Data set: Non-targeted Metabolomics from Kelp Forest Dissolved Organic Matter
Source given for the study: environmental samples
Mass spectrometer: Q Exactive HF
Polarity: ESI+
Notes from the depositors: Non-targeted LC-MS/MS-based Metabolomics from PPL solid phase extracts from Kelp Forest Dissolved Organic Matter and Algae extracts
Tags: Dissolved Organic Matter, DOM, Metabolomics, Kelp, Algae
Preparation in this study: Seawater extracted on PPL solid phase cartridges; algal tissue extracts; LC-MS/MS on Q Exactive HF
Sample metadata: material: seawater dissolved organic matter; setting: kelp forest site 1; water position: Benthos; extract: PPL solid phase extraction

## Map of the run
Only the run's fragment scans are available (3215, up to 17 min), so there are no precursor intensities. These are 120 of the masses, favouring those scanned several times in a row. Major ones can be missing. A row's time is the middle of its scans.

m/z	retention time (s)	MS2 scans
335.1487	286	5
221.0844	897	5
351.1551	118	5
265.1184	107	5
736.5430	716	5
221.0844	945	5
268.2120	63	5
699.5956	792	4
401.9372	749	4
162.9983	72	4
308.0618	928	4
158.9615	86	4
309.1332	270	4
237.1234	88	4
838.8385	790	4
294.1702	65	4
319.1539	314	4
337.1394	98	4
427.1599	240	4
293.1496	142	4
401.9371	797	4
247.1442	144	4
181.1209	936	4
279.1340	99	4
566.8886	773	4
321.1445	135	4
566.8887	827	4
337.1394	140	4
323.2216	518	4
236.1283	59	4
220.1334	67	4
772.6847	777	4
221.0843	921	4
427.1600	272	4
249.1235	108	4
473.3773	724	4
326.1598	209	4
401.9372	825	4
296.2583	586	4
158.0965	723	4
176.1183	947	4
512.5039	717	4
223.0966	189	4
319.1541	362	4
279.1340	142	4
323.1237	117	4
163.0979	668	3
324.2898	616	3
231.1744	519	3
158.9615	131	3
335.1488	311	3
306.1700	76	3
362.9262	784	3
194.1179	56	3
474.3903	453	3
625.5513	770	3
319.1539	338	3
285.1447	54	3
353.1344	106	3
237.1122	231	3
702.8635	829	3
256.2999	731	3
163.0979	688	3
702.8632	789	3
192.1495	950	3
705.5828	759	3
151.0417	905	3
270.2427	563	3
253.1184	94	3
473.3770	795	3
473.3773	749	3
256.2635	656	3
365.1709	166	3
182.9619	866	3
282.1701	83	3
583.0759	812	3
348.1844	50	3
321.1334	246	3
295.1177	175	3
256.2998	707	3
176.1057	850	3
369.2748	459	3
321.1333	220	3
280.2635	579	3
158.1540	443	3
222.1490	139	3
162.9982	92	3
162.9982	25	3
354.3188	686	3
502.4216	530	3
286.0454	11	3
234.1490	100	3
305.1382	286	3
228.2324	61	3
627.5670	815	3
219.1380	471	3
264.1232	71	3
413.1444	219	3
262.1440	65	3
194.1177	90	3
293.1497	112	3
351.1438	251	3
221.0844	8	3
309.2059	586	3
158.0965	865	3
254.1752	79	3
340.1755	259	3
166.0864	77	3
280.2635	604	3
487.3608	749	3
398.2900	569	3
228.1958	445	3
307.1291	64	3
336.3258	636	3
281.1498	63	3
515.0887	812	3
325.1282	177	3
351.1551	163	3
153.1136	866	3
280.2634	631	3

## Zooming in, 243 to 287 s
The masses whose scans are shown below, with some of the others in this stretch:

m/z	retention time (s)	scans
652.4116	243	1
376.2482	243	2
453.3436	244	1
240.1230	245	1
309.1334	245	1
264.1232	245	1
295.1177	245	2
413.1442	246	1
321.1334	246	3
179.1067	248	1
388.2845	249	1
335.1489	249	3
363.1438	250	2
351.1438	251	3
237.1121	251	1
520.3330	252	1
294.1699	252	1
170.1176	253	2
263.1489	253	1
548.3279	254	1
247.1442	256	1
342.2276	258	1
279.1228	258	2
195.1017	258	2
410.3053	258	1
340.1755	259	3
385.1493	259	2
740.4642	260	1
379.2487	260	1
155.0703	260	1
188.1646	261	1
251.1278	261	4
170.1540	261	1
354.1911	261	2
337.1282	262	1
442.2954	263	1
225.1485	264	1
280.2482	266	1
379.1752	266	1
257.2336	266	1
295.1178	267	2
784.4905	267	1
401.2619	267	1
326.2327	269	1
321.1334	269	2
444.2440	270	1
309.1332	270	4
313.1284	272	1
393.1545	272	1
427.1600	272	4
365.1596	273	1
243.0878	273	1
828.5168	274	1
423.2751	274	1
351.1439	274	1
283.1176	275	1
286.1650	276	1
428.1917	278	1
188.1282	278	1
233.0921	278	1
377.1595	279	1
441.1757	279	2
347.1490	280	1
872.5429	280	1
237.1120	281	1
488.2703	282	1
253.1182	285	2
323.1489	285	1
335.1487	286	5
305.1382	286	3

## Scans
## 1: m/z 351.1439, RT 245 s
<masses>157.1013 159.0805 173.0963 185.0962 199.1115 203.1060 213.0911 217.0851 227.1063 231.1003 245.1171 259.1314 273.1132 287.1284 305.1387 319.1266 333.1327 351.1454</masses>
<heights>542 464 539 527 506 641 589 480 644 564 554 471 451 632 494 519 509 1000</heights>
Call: C18H23O7+; most likely C18H22O7 as [M+H]+. No structure assigned. (p = 0.94).
Peaks: 157.1013 C12H13+; 159.0805 C11H11O+; 173.0963 C12H13O+; 185.0962 C13H13O+; 199.1115 C14H15O+; 213.0911 C14H13O2+; 245.1171 C15H17O3+; 273.1132 C16H17O4+; 287.1284 C17H19O4+; 305.1387 C17H21O5+; 351.1454 C18H23O7+ (precursor)

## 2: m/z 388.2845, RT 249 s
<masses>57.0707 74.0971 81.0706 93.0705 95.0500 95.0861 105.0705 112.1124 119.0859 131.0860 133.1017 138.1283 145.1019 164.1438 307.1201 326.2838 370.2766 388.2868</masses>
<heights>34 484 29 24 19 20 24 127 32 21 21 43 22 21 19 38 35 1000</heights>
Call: Ion formula C24H38NO3+; adduct and structure open. (p = 0.99).
Peaks: 57.0707 C4H9+; 74.0971 C4H12N+; 81.0706 C6H9+; 93.0705 C7H9+; 95.0500 C6H7O+; 95.0861 C7H11+; 105.0705 C8H9+; 112.1124 C7H14N+; 119.0859 C9H11+; 131.0860 C10H11+; 133.1017 C10H13+; 138.1283 C9H16N+; 145.1019 C11H13+; 164.1438 C11H18N+; 388.2868 C24H38NO3+ (precursor)

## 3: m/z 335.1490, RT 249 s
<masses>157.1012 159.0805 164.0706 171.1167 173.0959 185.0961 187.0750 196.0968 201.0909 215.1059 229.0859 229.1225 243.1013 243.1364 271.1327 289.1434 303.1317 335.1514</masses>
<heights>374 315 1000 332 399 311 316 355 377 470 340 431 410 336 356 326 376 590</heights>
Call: C18H23O6+; most likely C18H22O6 as [M+H]+. No structure assigned. (p = 0.76).
Peaks: 157.1012 C12H13+; 159.0805 C11H11O+; 171.1167 C13H15+; 173.0959 C12H13O+; 185.0961 C13H13O+; 187.0750 C12H11O2+; 201.0909 C13H13O2+; 229.0859 C14H13O3+; 229.1225 C15H17O2+; 289.1434 C17H21O4+; 335.1514 C18H23O6+ (precursor)

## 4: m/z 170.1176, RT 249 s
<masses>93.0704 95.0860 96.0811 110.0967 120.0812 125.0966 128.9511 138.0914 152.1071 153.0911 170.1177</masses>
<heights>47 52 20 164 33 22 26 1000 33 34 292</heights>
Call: C9H16NO2+; most likely C9H15NO2 as [M+H]+. No structure assigned. (p = 0.74).
Peaks: 93.0704 C7H9+; 95.0860 C7H11+; 110.0967 C7H12N+; 138.0914 C8H12NO+; 170.1177 C9H16NO2+ (precursor)

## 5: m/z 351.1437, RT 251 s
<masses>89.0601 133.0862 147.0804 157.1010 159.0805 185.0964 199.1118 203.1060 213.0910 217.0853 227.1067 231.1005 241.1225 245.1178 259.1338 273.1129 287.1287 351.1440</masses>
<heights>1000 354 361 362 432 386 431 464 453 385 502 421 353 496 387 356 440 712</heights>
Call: C18H23O7+; most likely C18H22O7 as [M+H]+. No structure assigned. (p = 0.93).
Peaks: 89.0601 C4H9O2+; 133.0862 C6H13O3+; 147.0804 C10H11O+; 157.1010 C12H13+; 159.0805 C11H11O+; 185.0964 C13H13O+; 199.1118 C14H15O+; 213.0910 C14H13O2+; 227.1067 C15H15O2+; 241.1225 C16H17O2+; 245.1178 C15H17O3+; 259.1338 C16H19O3+; 273.1129 C16H17O4+; 287.1287 C17H19O4+; 351.1440 C18H23O7+ (precursor)

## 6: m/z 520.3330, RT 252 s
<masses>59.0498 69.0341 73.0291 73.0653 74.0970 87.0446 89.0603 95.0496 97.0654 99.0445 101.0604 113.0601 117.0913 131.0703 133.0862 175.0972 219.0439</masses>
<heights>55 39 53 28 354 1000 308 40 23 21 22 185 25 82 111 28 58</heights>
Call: Ion formula C22H50NO12+; adduct and structure open. (p = 0.98). Class: Organooxygen compounds.
Peaks: 59.0498 C3H7O+; 73.0291 C3H5O2+; 87.0446 C4H7O2+; 89.0603 C4H9O2+; 113.0601 C6H9O2+; 131.0703 C6H11O3+; 133.0862 C6H13O3+

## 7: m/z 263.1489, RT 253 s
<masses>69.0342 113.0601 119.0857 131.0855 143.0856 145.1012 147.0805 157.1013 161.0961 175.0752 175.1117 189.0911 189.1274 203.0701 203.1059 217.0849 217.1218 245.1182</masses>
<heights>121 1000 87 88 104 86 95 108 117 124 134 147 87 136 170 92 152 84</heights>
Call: C12H23O6+; most likely C12H22O6 as [M+H]+. No structure assigned. (p = 0.99).
Structure candidates for C12H22O6 [M+H]+, most likely first: C=C(C)C(=O)OCCOCCOCCOCCO 0.05; CC=CC(=O)OCCOCCOCCOCCO 0.04; O=C(OCCOCCOCCOCCO)C1CC1 (in silico) 0.03; other 0.88
Peaks: 69.0342 C4H5O+; 113.0601 C6H9O2+; 119.0857 C9H11+; 131.0855 C10H11+; 143.0856 C11H11+; 145.1012 C11H13+; 147.0805 C10H11O+; 161.0961 C11H13O+; 175.0752 C11H11O2+

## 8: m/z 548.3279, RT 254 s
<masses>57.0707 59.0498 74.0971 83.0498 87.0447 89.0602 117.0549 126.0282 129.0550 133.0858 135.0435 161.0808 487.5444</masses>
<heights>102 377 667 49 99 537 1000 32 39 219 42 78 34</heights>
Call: Ion formula C23H50NO13+; adduct and structure open. (p = 0.98).
Peaks: 57.0707 C4H9+; 59.0498 C3H7O+; 83.0498 C5H7O+; 87.0447 C4H7O2+; 89.0602 C4H9O2+; 117.0549 C5H9O3+; 133.0858 C6H13O3+; 135.0435 C8H7O2+; 161.0808 C7H13O4+

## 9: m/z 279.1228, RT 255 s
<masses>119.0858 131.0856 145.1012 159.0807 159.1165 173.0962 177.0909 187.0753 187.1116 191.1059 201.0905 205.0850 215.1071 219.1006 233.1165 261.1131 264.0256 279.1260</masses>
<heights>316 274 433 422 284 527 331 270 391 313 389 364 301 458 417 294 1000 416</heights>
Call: Ion formula C15H19O5+; adduct and structure open. (p = 1.00).
Peaks: 119.0858 C9H11+; 131.0856 C10H11+; 145.1012 C11H13+; 159.0807 C11H11O+; 159.1165 C12H15+; 173.0962 C12H13O+; 177.0909 C11H13O2+; 187.0753 C12H11O2+; 187.1116 C13H15O+; 215.1071 C14H15O2+; 261.1131 C15H17O4+; 279.1260 C15H19O5+ (precursor)

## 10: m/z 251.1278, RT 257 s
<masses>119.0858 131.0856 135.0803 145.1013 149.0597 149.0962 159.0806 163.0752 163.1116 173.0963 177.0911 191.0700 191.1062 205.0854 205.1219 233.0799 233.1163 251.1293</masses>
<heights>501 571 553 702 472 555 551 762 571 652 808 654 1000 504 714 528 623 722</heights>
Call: C14H19O4+; most likely C14H18O4 as [M+H]+. No structure assigned. (p = 0.87).
Peaks: 119.0858 C9H11+; 131.0856 C10H11+; 135.0803 C9H11O+; 145.1013 C11H13+; 149.0597 C9H9O2+; 149.0962 C10H13O+; 159.0806 C11H11O+; 163.0752 C10H11O2+; 163.1116 C11H15O+; 173.0963 C12H13O+; 177.0911 C11H13O2+; 191.0700 C11H11O3+; 205.1219 C13H17O2+; 251.1293 C14H19O4+ (precursor)

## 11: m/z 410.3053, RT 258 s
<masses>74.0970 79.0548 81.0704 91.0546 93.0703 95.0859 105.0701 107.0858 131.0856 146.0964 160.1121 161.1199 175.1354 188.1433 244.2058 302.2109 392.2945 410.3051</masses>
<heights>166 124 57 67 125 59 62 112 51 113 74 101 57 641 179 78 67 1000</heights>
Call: Ion formula C27H40NO2+; adduct and structure open. (p = 0.99).
Peaks: 74.0970 C4H12N+; 79.0548 C6H7+; 81.0704 C6H9+; 91.0546 C7H7+; 93.0703 C7H9+; 95.0859 C7H11+; 105.0701 C8H9+; 107.0858 C8H11+; 131.0856 C10H11+; 146.0964 C10H12N+; 160.1121 C11H14N+; 161.1199 C11H15N+•; 188.1433 C13H18N+; 244.2058 C17H26N+; 410.3051 C27H40NO2+ (precursor)

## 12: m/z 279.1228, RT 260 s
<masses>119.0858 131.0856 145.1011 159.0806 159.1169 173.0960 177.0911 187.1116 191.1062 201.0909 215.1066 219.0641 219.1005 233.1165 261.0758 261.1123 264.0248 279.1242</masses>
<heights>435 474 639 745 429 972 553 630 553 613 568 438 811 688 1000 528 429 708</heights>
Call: Ion formula C15H19O5+; adduct and structure open. (p = 1.00).
Peaks: 119.0858 C9H11+; 131.0856 C10H11+; 145.1011 C11H13+; 159.0806 C11H11O+; 159.1169 C12H15+; 173.0960 C12H13O+; 177.0911 C11H13O2+; 187.1116 C13H15O+; 201.0909 C13H13O2+; 215.1066 C14H15O2+; 261.1123 C15H17O4+; 279.1242 C15H19O5+ (precursor)

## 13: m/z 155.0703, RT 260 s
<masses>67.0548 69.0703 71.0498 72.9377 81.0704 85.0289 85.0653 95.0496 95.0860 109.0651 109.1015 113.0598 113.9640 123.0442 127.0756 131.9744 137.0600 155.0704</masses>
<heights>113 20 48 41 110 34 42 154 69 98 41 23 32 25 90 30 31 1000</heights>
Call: Ion formula C8H11O3+; adduct and structure open. (p = 1.00).
Peaks: 67.0548 C5H7+; 69.0703 C5H9+; 71.0498 C4H7O+; 81.0704 C6H9+; 85.0289 C4H5O2+; 85.0653 C5H9O+; 95.0496 C6H7O+; 109.0651 C7H9O+; 113.0598 C6H9O2+; 123.0442 C7H7O2+; 127.0756 C7H11O2+; 137.0600 C8H9O2+; 155.0704 C8H11O3+ (precursor)

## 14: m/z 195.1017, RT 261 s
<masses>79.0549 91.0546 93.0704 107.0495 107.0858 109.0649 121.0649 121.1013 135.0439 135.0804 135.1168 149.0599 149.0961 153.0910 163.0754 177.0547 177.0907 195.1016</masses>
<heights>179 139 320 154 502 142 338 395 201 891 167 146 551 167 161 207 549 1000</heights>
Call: Ion formula C11H15O3+; adduct and structure open. (p = 0.99).
Peaks: 79.0549 C6H7+; 91.0546 C7H7+; 93.0704 C7H9+; 107.0495 C7H7O+; 107.0858 C8H11+; 109.0649 C7H9O+; 121.0649 C8H9O+; 121.1013 C9H13+; 135.0439 C8H7O2+; 135.0804 C9H11O+; 149.0599 C9H9O2+; 149.0961 C10H13O+; 153.0910 C9H13O2+; 163.0754 C10H11O2+; 177.0907 C11H13O2+; 195.1016 C11H15O3+ (precursor)

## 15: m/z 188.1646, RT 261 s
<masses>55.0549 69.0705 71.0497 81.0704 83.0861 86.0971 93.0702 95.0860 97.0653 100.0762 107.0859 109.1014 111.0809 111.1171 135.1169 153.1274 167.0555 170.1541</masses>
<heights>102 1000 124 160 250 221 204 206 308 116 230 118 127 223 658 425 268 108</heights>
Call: Ion formula C10H22NO2+; adduct and structure open. (p = 1.00).
Peaks: 55.0549 C4H7+; 69.0705 C5H9+; 71.0497 C4H7O+; 81.0704 C6H9+; 83.0861 C6H11+; 93.0702 C7H9+; 95.0860 C7H11+; 97.0653 C6H9O+; 107.0859 C8H11+; 109.1014 C8H13+; 111.0809 C7H11O+; 111.1171 C8H15+; 135.1169 C10H15+; 153.1274 C10H17O+; 170.1541 C10H20NO+

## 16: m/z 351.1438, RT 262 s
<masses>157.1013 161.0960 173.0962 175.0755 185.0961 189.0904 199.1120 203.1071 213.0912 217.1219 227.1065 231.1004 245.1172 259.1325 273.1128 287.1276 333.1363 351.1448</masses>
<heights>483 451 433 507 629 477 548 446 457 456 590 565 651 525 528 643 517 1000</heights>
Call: C18H23O7+; most likely C18H22O7 as [M+H]+. No structure assigned. (p = 0.93).
Peaks: 157.1013 C12H13+; 161.0960 C11H13O+; 173.0962 C12H13O+; 175.0755 C11H11O2+; 185.0961 C13H13O+; 199.1120 C14H15O+; 203.1071 C13H15O2+; 213.0912 C14H13O2+; 217.1219 C14H17O2+; 227.1065 C15H15O2+; 245.1172 C15H17O3+; 273.1128 C16H17O4+; 351.1448 C18H23O7+ (precursor)

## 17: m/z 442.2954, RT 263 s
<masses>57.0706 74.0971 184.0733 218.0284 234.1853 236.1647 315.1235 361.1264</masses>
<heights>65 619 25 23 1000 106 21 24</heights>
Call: Best ion formula, uncertain: C27H40NO4+. (p = 0.82).
Peaks: 57.0706 C4H9+; 74.0971 C4H12N+; 234.1853 C15H24NO+; 236.1647 C14H22NO2+

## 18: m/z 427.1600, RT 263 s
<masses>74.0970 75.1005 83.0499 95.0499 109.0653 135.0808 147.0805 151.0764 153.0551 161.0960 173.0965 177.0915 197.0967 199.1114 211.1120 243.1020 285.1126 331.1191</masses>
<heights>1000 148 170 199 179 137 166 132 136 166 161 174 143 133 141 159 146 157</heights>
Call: Best ion formula, uncertain: C20H27O10+. (p = 0.58).
Structure candidates for C20H26O10 [M+H]+, most likely first: spicigeroide, CC(=O)OC(C)C(OC(C)=O)C(OC(C)=O)C(C=CC1CC=CC(=O)O1)OC(C)=O 0.38; other 0.62
Peaks: 83.0499 C5H7O+; 95.0499 C6H7O+; 109.0653 C7H9O+; 135.0808 C9H11O+; 147.0805 C10H11O+; 151.0764 C9H11O2+; 153.0551 C8H9O3+; 161.0960 C11H13O+; 173.0965 C12H13O+; 177.0915 C11H13O2+; 197.0967 C14H13O+; 199.1114 C14H15O+; 211.1120 C15H15O+; 243.1020 C15H15O3+; 285.1126 C17H17O4+; 331.1191 C18H19O6+

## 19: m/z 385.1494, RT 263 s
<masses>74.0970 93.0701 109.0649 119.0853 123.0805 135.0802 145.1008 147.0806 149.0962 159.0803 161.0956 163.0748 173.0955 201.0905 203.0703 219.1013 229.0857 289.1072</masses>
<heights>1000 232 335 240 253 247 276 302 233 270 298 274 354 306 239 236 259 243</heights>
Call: Best ion formula, uncertain: C18H25O9+. (p = 0.83).
Peaks: 93.0701 C7H9+; 109.0649 C7H9O+; 119.0853 C9H11+; 123.0805 C8H11O+; 135.0802 C9H11O+; 145.1008 C11H13+; 147.0806 C10H11O+; 149.0962 C10H13O+; 159.0803 C11H11O+; 203.0703 C12H11O3+; 219.1013 C13H15O3+; 289.1072 C16H17O5+

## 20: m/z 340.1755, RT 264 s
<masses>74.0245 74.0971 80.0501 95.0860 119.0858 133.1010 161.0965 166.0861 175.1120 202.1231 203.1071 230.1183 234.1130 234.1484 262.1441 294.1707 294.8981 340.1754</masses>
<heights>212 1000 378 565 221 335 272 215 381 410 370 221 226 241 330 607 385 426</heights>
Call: C17H26NO6+; most likely C17H25NO6 as [M+H]+. No structure assigned. (p = 0.79). Class: Carboxylic acids and derivatives.
Peaks: 74.0245 C2H4NO2+; 74.0971 C4H12N+; 80.0501 C5H6N+; 95.0860 C7H11+; 119.0858 C9H11+; 133.1010 C10H13+; 161.0965 C11H13O+; 166.0861 C9H12NO2+; 175.1120 C12H15O+; 202.1231 C13H16NO+; 203.1071 C13H15O2+; 230.1183 C14H16NO2+; 234.1130 C13H16NO3+; 262.1441 C15H20NO3+; 294.1707 C16H24NO4+; 340.1754 C17H26NO6+ (precursor)

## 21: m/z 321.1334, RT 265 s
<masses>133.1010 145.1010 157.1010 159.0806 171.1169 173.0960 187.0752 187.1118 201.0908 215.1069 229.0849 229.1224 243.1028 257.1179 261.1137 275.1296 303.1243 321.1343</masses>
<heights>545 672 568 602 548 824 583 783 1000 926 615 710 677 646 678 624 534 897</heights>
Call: Ion formula C17H21O6+; adduct and structure open. (p = 1.00).
Peaks: 133.1010 C10H13+; 145.1010 C11H13+; 157.1010 C12H13+; 159.0806 C11H11O+; 171.1169 C13H15+; 173.0960 C12H13O+; 187.0752 C12H11O2+; 187.1118 C13H15O+; 201.0908 C13H13O2+; 215.1069 C14H15O2+; 229.1224 C15H17O2+; 243.1028 C15H15O3+; 257.1179 C16H17O3+; 261.1137 C15H17O4+; 275.1296 C16H19O4+; 303.1243 C17H19O5+; 321.1343 C17H21O6+ (precursor)

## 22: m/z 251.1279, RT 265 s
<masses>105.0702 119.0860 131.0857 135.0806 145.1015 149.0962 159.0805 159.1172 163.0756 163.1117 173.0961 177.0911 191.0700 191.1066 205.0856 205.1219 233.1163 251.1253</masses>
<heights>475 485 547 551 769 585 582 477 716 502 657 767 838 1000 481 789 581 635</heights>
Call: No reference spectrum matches. No confident formula. Neutral losses: CH2O2 to 205.1219, C2H6O to 205.0856, C2H4O2 to 191.1066, C5H8O4 to 119.0860. By mass alone: 173.0961 C12H13O+, 163.1117 C11H15O+, 159.1172 C12H15+, 159.0805 C11H11O+, 149.0962 C10H13O+, 145.1015 C11H13+, 135.0806 C9H11O+, 131.0857 C10H11+, 119.0860 C9H11+, 105.0702 C8H9+.

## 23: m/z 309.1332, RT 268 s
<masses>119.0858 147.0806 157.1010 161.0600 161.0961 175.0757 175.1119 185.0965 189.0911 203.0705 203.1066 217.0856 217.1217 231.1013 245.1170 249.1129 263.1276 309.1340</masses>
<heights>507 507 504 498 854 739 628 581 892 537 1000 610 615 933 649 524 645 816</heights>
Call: Ion formula C16H21O6+; adduct and structure open. (p = 1.00).
Peaks: 119.0858 C9H11+; 147.0806 C10H11O+; 157.1010 C12H13+; 161.0600 C10H9O2+; 161.0961 C11H13O+; 175.0757 C11H11O2+; 175.1119 C12H15O+; 185.0965 C13H13O+; 189.0911 C12H13O2+; 203.0705 C12H11O3+; 203.1066 C13H15O2+; 217.0856 C13H13O3+; 231.1013 C14H15O3+; 245.1170 C15H17O3+; 249.1129 C14H17O4+; 263.1276 C15H19O4+; 309.1340 C16H21O6+ (precursor)

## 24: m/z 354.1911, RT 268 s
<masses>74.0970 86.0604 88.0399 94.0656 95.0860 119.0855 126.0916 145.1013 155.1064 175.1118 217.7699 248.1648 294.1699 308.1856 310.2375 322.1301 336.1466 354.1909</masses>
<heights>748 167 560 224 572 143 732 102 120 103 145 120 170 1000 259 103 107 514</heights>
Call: Ion formula C18H28NO6+; adduct and structure open. (p = 0.99).
Peaks: 74.0970 C4H12N+; 86.0604 C4H8NO+; 88.0399 C3H6NO2+; 94.0656 C6H8N+; 95.0860 C7H11+; 119.0855 C9H11+; 126.0916 C7H12NO+; 145.1013 C11H13+; 155.1064 C9H15O2+; 175.1118 C12H15O+; 248.1648 C15H22NO2+; 294.1699 C16H24NO4+; 308.1856 C17H26NO4+; 354.1909 C18H28NO6+ (precursor)

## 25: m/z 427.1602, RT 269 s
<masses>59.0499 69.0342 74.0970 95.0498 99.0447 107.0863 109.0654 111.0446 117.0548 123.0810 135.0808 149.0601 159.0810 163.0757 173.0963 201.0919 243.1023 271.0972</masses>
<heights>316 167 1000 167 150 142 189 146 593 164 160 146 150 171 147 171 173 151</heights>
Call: Best ion formula, uncertain: C20H27O10+. (p = 0.59).
Structure candidates for C20H26O10 [M+H]+, most likely first: spicigeroide, CC(=O)OC(C)C(OC(C)=O)C(OC(C)=O)C(C=CC1CC=CC(=O)O1)OC(C)=O 0.29; other 0.71
Peaks: 59.0499 C3H7O+; 69.0342 C4H5O+; 95.0498 C6H7O+; 99.0447 C5H7O2+; 107.0863 C8H11+; 109.0654 C7H9O+; 111.0446 C6H7O2+; 117.0548 C5H9O3+; 123.0810 C8H11O+; 135.0808 C9H11O+; 149.0601 C9H9O2+; 159.0810 C11H11O+; 163.0757 C10H11O2+; 173.0963 C12H13O+; 201.0919 C13H13O2+; 243.1023 C15H15O3+

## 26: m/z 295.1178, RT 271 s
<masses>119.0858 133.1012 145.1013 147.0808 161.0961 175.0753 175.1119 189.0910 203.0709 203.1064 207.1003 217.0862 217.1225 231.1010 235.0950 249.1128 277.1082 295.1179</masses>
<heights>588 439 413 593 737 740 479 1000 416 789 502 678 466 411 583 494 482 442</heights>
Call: C15H19O6+; most likely C15H18O6 as [M+H]+. No structure assigned. (p = 0.84).
Peaks: 119.0858 C9H11+; 133.1012 C10H13+; 145.1013 C11H13+; 147.0808 C10H11O+; 161.0961 C11H13O+; 175.0753 C11H11O2+; 175.1119 C12H15O+; 189.0910 C12H13O2+; 203.0709 C12H11O3+; 203.1064 C13H15O2+; 217.0862 C13H13O3+; 217.1225 C14H17O2+; 249.1128 C14H17O4+; 277.1082 C15H17O5+; 295.1179 C15H19O6+ (precursor)

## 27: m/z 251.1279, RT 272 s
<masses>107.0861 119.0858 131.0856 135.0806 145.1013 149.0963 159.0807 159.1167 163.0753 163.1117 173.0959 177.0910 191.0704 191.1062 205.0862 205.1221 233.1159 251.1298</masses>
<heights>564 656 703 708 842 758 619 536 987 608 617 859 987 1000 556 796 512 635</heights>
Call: C14H19O4+; most likely C14H18O4 as [M+H]+. No structure assigned. (p = 0.87).
Peaks: 107.0861 C8H11+; 119.0858 C9H11+; 131.0856 C10H11+; 135.0806 C9H11O+; 145.1013 C11H13+; 149.0963 C10H13O+; 159.0807 C11H11O+; 159.1167 C12H15+; 163.0753 C10H11O2+; 163.1117 C11H15O+; 173.0959 C12H13O+; 177.0910 C11H13O2+; 191.0704 C11H11O3+; 205.0862 C12H13O3+; 205.1221 C13H17O2+; 251.1298 C14H19O4+ (precursor)

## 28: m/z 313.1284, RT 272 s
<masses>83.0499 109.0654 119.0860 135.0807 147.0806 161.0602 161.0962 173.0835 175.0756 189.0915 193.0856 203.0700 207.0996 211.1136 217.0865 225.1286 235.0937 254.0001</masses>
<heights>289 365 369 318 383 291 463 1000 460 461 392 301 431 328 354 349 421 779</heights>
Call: Best ion formula, uncertain: C15H21O7+. (p = 0.58).
Peaks: 83.0499 C5H7O+; 109.0654 C7H9O+; 119.0860 C9H11+; 135.0807 C9H11O+; 147.0806 C10H11O+; 161.0602 C10H9O2+; 161.0962 C11H13O+; 175.0756 C11H11O2+; 189.0915 C12H13O2+; 193.0856 C11H13O3+; 203.0700 C12H11O3+; 217.0865 C13H13O3+

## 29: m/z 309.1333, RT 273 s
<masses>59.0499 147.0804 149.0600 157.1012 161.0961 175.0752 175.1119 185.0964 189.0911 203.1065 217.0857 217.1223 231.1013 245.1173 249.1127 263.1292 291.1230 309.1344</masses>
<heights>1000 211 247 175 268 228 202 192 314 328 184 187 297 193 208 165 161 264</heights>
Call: C16H21O6+; most likely C16H20O6 as [M+H]+. No structure assigned. (p = 0.90).
Peaks: 59.0499 C3H7O+; 147.0804 C10H11O+; 149.0600 C9H9O2+; 157.1012 C12H13+; 161.0961 C11H13O+; 175.0752 C11H11O2+; 175.1119 C12H15O+; 185.0964 C13H13O+; 189.0911 C12H13O2+; 203.1065 C13H15O2+; 217.0857 C13H13O3+; 217.1223 C14H17O2+; 231.1013 C14H15O3+; 245.1173 C15H17O3+; 249.1127 C14H17O4+; 263.1292 C15H19O4+; 291.1230 C16H19O5+; 309.1344 C16H21O6+ (precursor)

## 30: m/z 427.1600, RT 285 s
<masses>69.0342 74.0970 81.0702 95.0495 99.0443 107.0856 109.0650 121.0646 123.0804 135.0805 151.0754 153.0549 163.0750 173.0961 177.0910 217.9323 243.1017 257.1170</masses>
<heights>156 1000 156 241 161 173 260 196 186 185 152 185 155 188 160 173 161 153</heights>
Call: Best ion formula, uncertain: C20H27O10+. (p = 0.81).
Peaks: 69.0342 C4H5O+; 81.0702 C6H9+; 95.0495 C6H7O+; 99.0443 C5H7O2+; 107.0856 C8H11+; 109.0650 C7H9O+; 121.0646 C8H9O+; 123.0804 C8H11O+; 135.0805 C9H11O+; 151.0754 C9H11O2+; 153.0549 C8H9O3+; 163.0750 C10H11O2+; 173.0961 C12H13O+; 177.0910 C11H13O2+; 243.1017 C15H15O3+; 257.1170 C16H17O3+

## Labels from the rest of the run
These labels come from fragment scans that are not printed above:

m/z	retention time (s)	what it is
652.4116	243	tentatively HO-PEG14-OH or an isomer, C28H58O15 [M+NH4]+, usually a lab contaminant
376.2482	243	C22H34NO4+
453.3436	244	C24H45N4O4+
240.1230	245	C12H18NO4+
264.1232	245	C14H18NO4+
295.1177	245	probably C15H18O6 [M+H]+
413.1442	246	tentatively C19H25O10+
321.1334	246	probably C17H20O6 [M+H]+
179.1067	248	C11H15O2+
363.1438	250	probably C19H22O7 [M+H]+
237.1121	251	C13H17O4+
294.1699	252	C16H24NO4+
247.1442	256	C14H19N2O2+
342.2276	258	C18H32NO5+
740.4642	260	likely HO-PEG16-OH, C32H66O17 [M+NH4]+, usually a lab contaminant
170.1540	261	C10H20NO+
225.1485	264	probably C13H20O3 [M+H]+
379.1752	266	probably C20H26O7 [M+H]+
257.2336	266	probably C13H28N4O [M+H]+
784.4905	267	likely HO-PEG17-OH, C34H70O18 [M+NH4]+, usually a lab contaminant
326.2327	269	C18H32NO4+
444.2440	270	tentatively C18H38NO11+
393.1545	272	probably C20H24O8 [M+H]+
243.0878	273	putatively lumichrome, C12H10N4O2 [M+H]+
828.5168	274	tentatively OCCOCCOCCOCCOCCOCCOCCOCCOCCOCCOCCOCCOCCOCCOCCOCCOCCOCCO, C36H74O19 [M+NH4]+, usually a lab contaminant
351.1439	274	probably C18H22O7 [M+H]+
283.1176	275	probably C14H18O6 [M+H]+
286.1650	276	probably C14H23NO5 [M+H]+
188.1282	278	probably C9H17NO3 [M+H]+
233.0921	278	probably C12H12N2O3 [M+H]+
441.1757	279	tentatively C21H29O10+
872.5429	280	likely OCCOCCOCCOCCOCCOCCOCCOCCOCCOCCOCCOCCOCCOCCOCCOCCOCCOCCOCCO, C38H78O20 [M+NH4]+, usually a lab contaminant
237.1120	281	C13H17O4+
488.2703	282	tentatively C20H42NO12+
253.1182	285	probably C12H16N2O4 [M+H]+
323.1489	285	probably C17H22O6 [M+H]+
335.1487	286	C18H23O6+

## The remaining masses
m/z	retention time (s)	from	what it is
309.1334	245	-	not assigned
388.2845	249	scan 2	C24H38NO3+
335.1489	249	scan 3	probably C18H22O6 [M+H]+
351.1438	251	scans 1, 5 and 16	probably C18H22O7 [M+H]+
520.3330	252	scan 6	C22H50NO12+
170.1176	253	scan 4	probably C9H15NO2 [M+H]+
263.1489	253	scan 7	probably C12H22O6 [M+H]+
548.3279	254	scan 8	C23H50NO13+
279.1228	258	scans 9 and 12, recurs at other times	C15H19O5+ (perhaps background, or a peak's tail)
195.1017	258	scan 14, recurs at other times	C11H15O3+ (perhaps background, or a peak's tail)
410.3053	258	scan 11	C27H40NO2+
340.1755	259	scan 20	probably C17H25NO6 [M+H]+
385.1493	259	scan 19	tentatively C18H25O9+
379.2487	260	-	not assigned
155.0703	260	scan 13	C8H11O3+
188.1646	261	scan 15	C10H22NO2+
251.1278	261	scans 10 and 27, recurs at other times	probably C14H18O4 [M+H]+ (perhaps background, or a peak's tail)
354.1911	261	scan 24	C18H28NO6+
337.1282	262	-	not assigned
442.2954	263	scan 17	tentatively C27H40NO4+
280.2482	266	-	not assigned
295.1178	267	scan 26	probably C15H18O6 [M+H]+
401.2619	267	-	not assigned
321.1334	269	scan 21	C17H21O6+
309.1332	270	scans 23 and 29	probably C16H20O6 [M+H]+
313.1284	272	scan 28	tentatively C15H21O7+
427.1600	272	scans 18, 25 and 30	tentatively C20H27O10+
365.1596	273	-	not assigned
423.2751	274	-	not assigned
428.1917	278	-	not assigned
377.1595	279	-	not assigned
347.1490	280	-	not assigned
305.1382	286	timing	probably [M+H-H2O]+ of the molecule that gives 323.1489 (C17H22O6)

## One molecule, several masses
- At 285 s, 2 masses probably come from one molecule, C17H22O6: 323.1489 [M+H]+ and 305.1382 [M+H-H2O]+.